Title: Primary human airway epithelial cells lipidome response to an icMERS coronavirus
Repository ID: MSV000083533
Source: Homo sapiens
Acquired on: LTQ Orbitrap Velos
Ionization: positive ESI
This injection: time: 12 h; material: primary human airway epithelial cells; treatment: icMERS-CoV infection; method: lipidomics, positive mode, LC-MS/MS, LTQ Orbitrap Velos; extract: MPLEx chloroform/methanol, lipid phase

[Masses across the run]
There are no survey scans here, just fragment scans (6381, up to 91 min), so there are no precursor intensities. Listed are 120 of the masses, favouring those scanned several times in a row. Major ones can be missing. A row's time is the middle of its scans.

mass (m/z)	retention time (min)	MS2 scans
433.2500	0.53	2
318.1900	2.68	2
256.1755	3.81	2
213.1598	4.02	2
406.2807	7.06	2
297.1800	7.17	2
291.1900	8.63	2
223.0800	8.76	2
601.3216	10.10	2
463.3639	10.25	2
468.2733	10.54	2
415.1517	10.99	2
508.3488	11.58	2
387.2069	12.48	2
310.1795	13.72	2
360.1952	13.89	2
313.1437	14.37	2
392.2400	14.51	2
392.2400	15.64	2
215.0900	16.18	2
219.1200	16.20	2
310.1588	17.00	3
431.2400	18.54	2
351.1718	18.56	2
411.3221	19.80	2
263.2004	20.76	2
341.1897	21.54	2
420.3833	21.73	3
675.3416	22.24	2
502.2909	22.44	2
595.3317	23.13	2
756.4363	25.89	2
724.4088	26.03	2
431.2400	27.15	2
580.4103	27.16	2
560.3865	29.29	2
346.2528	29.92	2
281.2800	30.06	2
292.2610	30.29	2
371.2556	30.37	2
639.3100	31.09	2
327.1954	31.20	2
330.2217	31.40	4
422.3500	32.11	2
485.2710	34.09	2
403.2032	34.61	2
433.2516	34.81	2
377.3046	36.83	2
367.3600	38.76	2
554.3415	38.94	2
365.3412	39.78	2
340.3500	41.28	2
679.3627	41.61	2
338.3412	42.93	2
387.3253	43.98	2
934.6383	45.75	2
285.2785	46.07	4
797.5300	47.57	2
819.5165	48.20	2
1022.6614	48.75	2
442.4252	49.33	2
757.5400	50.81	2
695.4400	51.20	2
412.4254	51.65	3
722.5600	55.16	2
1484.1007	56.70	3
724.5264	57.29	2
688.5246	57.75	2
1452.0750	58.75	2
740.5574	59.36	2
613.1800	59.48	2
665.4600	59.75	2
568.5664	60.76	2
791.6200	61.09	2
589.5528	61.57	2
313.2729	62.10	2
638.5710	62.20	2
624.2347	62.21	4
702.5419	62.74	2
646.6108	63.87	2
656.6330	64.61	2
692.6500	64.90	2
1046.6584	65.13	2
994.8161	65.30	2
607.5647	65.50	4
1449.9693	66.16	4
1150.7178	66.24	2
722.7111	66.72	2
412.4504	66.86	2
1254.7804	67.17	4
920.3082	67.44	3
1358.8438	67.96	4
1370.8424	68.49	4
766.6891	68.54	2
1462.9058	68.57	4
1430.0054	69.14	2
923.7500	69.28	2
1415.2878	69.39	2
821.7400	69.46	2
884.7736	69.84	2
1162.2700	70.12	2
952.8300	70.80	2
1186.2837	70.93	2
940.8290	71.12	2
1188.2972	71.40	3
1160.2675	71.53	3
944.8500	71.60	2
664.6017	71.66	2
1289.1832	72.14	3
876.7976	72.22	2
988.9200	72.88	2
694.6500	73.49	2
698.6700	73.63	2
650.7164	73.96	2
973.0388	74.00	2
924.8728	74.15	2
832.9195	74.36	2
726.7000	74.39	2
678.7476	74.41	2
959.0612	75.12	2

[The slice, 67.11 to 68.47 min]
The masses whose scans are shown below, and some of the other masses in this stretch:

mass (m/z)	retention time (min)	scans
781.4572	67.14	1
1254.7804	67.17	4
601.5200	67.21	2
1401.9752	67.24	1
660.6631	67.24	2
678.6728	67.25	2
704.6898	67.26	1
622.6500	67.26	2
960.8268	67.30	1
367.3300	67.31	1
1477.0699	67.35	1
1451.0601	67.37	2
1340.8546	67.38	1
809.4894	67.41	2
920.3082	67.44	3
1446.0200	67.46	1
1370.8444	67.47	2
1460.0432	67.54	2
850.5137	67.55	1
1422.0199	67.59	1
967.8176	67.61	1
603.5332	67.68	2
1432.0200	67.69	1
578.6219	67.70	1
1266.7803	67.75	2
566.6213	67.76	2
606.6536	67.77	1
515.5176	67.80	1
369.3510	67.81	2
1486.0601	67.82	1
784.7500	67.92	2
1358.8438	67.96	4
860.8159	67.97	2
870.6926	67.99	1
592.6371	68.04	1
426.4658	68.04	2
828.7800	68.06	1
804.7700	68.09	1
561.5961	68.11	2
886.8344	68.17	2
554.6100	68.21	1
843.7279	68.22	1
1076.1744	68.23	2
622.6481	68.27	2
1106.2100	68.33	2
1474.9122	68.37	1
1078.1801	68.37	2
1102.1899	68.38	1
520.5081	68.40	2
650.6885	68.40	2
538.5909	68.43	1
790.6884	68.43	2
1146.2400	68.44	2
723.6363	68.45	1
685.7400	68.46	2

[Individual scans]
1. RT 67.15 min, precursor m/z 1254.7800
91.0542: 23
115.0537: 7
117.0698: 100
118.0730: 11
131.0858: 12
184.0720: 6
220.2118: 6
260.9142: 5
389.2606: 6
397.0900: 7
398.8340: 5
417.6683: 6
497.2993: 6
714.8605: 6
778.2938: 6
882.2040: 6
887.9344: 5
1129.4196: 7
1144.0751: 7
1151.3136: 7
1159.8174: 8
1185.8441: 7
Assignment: Small ions: 131.0858 C10H11+, 117.0698 C9H9+, 115.0537 C9H7+, 91.0542 C7H7+. Commonly read as 91.0542 (benzyl or tropylium), though other structures fit.

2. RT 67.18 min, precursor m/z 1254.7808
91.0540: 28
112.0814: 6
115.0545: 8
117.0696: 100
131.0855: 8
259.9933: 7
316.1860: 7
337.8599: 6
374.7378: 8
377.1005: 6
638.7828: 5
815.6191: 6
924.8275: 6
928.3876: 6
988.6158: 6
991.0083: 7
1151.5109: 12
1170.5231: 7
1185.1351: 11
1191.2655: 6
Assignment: Small ions: 131.0855 C10H11+, 117.0696 C9H9+, 115.0545 C9H7+, 91.0540 C7H7+. Commonly read as 91.0540 (benzyl or tropylium), though other structures fit.

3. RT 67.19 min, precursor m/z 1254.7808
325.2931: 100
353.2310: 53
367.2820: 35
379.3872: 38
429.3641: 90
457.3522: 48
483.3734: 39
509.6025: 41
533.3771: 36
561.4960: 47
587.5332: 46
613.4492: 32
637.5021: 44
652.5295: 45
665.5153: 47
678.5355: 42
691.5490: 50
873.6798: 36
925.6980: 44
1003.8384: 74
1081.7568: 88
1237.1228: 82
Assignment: Tentative composition C59H113N7O19P+. Much of the strong signal is not assigned to this ion.

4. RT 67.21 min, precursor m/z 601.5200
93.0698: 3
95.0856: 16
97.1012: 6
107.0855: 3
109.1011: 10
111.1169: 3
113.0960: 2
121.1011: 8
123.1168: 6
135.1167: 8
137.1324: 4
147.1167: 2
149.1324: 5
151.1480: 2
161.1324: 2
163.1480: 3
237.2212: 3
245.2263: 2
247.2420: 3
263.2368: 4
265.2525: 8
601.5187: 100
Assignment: C39H69O4+; most likely C39H70O5 as [M+H-H2O]+. No structure assigned.
Annotated peaks:
93.0698 = C7H9+
95.0856 = C7H11+
97.1012 = C7H13+
107.0855 = C8H11+
109.1011 = C8H13+
111.1169 = C8H15+
113.0960 = C7H13O+
121.1011 = C9H13+
123.1168 = C9H15+
135.1167 = C10H15+
137.1324 = C10H17+
147.1167 = C11H15+
149.1324 = C11H17+
151.1480 = C11H19+
161.1324 = C12H17+
163.1480 = C12H19+
237.2212 = C16H29O+
245.2263 = C18H29+
247.2420 = C18H31+
263.2368 = C18H31O+
265.2525 = C18H33O+
601.5187 = precursor

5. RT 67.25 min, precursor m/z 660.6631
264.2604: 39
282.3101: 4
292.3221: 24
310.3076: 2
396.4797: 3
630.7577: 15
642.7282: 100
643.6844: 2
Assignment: The ion is C44H86NO2+. This scan alone may not settle the call. Much of the strong signal is not assigned to this ion.

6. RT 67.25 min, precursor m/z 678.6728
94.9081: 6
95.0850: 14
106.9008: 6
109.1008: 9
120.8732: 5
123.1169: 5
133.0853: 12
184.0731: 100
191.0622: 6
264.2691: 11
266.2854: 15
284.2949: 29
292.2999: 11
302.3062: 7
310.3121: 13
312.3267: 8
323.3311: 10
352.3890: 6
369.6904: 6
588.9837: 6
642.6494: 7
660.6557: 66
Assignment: Small ions: 109.1008 C8H13+, 95.0850 C7H11+.

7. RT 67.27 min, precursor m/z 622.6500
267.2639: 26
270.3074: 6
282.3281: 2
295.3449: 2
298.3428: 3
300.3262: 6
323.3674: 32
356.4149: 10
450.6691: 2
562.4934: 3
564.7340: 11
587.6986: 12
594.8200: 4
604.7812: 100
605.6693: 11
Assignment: Tentative composition C41H84NO2+. This scan alone may not settle the call.

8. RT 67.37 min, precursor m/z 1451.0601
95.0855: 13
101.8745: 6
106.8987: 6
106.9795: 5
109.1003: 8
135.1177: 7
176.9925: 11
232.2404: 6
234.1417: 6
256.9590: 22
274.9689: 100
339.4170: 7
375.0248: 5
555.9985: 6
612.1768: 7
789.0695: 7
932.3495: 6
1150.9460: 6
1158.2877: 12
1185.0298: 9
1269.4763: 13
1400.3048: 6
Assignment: Small ions: 135.1177 C10H15+, 109.1003 C8H13+, 95.0855 C7H11+.

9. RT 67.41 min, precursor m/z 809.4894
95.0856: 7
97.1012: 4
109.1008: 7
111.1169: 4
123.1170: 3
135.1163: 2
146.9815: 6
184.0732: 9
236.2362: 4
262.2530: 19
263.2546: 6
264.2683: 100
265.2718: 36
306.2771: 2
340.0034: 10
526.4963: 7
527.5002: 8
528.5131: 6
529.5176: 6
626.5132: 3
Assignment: Small ions: 109.1008 C8H13+, 95.0856 C7H11+.

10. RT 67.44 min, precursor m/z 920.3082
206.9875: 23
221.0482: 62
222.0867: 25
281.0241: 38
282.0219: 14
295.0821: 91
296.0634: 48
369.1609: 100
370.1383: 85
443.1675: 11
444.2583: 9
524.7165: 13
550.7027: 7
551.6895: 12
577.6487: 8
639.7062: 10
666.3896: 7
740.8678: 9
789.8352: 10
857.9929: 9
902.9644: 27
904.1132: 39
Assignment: Reads as siloxane background ion. This scan alone may not settle the call.

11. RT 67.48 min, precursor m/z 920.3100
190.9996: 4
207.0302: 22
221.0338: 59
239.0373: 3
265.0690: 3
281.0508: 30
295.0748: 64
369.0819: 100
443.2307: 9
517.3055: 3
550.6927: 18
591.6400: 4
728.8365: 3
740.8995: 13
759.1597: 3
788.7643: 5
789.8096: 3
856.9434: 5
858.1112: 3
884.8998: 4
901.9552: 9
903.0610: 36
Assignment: Reads as siloxane background ion. This scan alone may not settle the call.

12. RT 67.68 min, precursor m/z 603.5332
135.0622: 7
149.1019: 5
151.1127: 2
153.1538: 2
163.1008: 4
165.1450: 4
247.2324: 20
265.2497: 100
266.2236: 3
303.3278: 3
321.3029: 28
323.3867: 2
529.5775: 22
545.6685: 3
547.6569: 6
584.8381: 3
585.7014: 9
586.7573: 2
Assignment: The ion is C39H71O4+. This scan alone may not settle the call.

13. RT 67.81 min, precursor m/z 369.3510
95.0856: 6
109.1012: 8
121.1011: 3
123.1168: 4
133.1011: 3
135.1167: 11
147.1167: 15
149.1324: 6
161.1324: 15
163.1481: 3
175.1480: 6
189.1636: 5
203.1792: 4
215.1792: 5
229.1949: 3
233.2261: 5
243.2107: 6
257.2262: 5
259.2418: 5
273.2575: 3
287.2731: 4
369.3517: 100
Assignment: The ion is C27H45+. Class: Steroids and steroid derivatives.
Annotated peaks:
95.0856 = C7H11+
109.1012 = C8H13+
121.1011 = C9H13+
123.1168 = C9H15+
133.1011 = C10H13+
135.1167 = C10H15+
147.1167 = C11H15+
149.1324 = C11H17+
161.1324 = C12H17+
163.1481 = C12H19+
175.1480 = C13H19+
189.1636 = C14H21+
203.1792 = C15H23+
215.1792 = C16H23+
229.1949 = C17H25+
233.2261 = C17H29+
243.2107 = C18H27+
257.2262 = C19H29+
259.2418 = C19H31+
273.2575 = C20H33+ (C7H12 lost)
287.2731 = C21H35+ (C6H10 lost)
369.3517 = precursor

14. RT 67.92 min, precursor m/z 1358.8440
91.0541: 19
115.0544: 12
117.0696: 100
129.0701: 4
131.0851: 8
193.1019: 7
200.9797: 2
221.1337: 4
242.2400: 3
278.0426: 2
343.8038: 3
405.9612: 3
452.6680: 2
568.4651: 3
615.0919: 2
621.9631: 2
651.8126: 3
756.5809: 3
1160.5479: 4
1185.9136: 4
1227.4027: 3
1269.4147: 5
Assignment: Small ions: 131.0851 C10H11+, 117.0696 C9H9+, 115.0544 C9H7+, 91.0541 C7H7+. Commonly read as 91.0541 (benzyl or tropylium), though other structures fit.

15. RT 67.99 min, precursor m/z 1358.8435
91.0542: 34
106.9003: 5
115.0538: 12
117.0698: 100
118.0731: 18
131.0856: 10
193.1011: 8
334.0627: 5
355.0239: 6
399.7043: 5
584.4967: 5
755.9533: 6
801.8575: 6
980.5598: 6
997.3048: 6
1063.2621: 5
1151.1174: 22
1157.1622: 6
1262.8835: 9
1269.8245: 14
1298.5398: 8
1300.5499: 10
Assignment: Small ions: 131.0856 C10H11+, 117.0698 C9H9+, 115.0538 C9H7+, 91.0542 C7H7+. Commonly read as 91.0542 (benzyl or tropylium), though other structures fit.

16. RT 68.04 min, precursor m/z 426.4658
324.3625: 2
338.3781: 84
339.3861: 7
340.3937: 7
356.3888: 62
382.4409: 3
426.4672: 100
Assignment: The ion is C28H60NO+. Class: Organonitrogen compounds.
Annotated peaks:
338.3781 = C23H48N+ (C5H12O lost)
340.3937 = C23H50N+ (C5H10O lost)
356.3888 = C23H50NO+ (C5H10 lost)
426.4672 = precursor

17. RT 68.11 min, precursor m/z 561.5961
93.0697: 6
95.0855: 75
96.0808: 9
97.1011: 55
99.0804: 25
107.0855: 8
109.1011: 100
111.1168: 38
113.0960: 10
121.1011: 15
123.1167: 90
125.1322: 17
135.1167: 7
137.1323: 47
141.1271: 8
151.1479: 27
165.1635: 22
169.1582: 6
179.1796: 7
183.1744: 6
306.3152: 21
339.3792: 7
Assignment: Ranked ion formulas (unconfirmed): C39H77O+ 0.54. The first would be C39H76O as [M+H]+. Assuming C39H77O+: fragments: 183.1744 C12H23O+, 179.1796 C13H23+, 169.1582 C11H21O+, 165.1635 C12H21+, 151.1479 C11H19+, 141.1271 C9H17O+, 137.1323 C10H17+, 135.1167 C10H15+, 125.1322 C9H17+, 123.1167 C9H15+, 121.1011 C9H13+, 113.0960 C7H13O+, 111.1168 C8H15+, 109.1011 C8H13+, 107.0855 C8H11+, 99.0804 C6H11O+, 97.1011 C7H13+, 95.0855 C7H11+, 93.0697 C7H9+.

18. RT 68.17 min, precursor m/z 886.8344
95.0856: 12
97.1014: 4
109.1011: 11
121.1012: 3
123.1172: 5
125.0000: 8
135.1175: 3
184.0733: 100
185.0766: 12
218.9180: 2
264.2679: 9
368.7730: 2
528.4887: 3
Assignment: Small ions: 123.1172 C9H15+, 109.1011 C8H13+, 95.0856 C7H11+.

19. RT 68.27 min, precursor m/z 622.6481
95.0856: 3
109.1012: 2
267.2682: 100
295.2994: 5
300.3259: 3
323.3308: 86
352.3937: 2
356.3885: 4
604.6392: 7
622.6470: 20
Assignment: Tentative composition C41H84NO2+.
Annotated peaks:
267.2682 = C18H35O+
295.2994 = C20H39O+
323.3308 = C22H43O+
356.3885 = C23H50NO+
604.6392 = C41H82NO+ (H2O lost)
622.6470 = precursor

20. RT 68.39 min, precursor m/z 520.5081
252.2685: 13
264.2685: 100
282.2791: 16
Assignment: Cer 18:1;O2/16:0, C34H67NO3, [M+H-H2O]+; ceramide by its class-specific fragments. Double-bond positions are not determined.
Annotated peaks:
252.2685 = C17H34N+
264.2685 = C18H34N+
282.2791 = C18H36NO+

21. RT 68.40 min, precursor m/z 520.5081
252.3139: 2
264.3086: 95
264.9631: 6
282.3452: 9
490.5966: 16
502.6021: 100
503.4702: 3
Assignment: The ion is C34H66NO2+. This scan alone may not settle the call. Much of the strong signal is not assigned to this ion.

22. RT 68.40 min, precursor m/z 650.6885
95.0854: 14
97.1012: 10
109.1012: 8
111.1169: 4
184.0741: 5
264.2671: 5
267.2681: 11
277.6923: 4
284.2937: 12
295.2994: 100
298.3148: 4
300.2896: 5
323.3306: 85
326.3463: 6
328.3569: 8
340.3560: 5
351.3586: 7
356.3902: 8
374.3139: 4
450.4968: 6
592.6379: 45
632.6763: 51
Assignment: Neutral losses: H2O to 632.6763. Small ions: 109.1012 C8H13+, 97.1012 C7H13+, 95.0854 C7H11+.

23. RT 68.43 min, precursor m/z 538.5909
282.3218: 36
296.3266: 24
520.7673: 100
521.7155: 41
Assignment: Tentative composition C36H76NO+.

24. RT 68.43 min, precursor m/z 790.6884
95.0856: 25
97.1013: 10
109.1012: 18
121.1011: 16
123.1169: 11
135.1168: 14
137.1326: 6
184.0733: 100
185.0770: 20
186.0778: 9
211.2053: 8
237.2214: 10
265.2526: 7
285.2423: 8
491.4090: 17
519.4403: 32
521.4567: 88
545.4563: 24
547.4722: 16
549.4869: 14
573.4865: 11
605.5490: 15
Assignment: [M+NH4]+ of TG 46:3, C49H88O6 (rule-based lipid annotation).
Annotated peaks:
95.0856 = C7H11+
97.1013 = C7H13+
109.1012 = C8H13+
121.1011 = C9H13+
123.1169 = C9H15+
135.1168 = C10H15+
137.1326 = C10H17+
211.2053 = C14H27O+
237.2214 = C16H29O+
265.2526 = C18H33O+
285.2423 = C17H33O3+
491.4090 = C31H55O4+
519.4403 = C33H59O4+
521.4567 = C33H61O4+
545.4563 = C35H61O4+
547.4722 = C35H63O4+
549.4869 = C35H65O4+
573.4865 = C37H65O4+
605.5490 = C39H73O4+

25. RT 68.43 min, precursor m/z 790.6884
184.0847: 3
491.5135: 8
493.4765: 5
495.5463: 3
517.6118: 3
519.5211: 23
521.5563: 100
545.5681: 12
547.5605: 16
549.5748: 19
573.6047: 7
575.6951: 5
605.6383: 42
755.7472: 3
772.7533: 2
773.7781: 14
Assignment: The ion is C49H92NO6+. This scan alone may not settle the call.

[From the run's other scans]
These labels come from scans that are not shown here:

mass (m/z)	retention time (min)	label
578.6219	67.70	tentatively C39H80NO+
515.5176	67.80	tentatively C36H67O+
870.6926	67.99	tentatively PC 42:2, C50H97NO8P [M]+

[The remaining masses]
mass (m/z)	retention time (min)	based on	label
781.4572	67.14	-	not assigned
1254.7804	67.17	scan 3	tentatively C59H113N7O19P+ (the spectrum may be mixed)
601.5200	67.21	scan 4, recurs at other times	probably C39H70O5 [M+H-H2O]+ (perhaps background, or a peak's tail)
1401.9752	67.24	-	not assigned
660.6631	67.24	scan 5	probably C44H86NO2+ (the spectrum may be mixed)
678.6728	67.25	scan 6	not assigned
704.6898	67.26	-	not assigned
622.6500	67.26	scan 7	tentatively C41H84NO2+
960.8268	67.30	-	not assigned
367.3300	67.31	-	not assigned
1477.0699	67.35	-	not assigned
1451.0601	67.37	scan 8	not assigned
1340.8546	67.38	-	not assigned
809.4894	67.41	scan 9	not assigned
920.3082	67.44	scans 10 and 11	probably a siloxane background ion
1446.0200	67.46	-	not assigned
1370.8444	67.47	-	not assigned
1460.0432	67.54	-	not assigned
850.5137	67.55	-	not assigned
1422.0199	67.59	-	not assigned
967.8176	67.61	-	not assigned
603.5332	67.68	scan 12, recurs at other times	probably C39H71O4+ (perhaps background, or a peak's tail)
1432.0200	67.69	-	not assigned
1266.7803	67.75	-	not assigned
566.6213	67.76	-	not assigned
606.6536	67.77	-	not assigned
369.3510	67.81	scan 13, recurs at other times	C27H45+ (perhaps background, or a peak's tail)
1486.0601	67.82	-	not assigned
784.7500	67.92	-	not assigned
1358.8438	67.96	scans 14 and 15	not assigned
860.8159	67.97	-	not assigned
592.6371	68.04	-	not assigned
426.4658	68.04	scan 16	C28H60NO+
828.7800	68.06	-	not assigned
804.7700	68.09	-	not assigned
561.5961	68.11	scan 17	not assigned
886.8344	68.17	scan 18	not assigned
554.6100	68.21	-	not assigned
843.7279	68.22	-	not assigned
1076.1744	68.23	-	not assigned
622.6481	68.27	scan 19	tentatively C41H84NO2+
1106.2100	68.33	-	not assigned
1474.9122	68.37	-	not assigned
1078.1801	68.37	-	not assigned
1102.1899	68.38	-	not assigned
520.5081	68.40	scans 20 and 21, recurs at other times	Cer 18:1;O2/16:0, C34H67NO3 [M+H-H2O]+ (perhaps background, or a peak's tail)
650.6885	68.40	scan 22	not assigned
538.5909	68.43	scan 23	tentatively C36H76NO+
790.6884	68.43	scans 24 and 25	TG 46:3, C49H88O6 [M+NH4]+
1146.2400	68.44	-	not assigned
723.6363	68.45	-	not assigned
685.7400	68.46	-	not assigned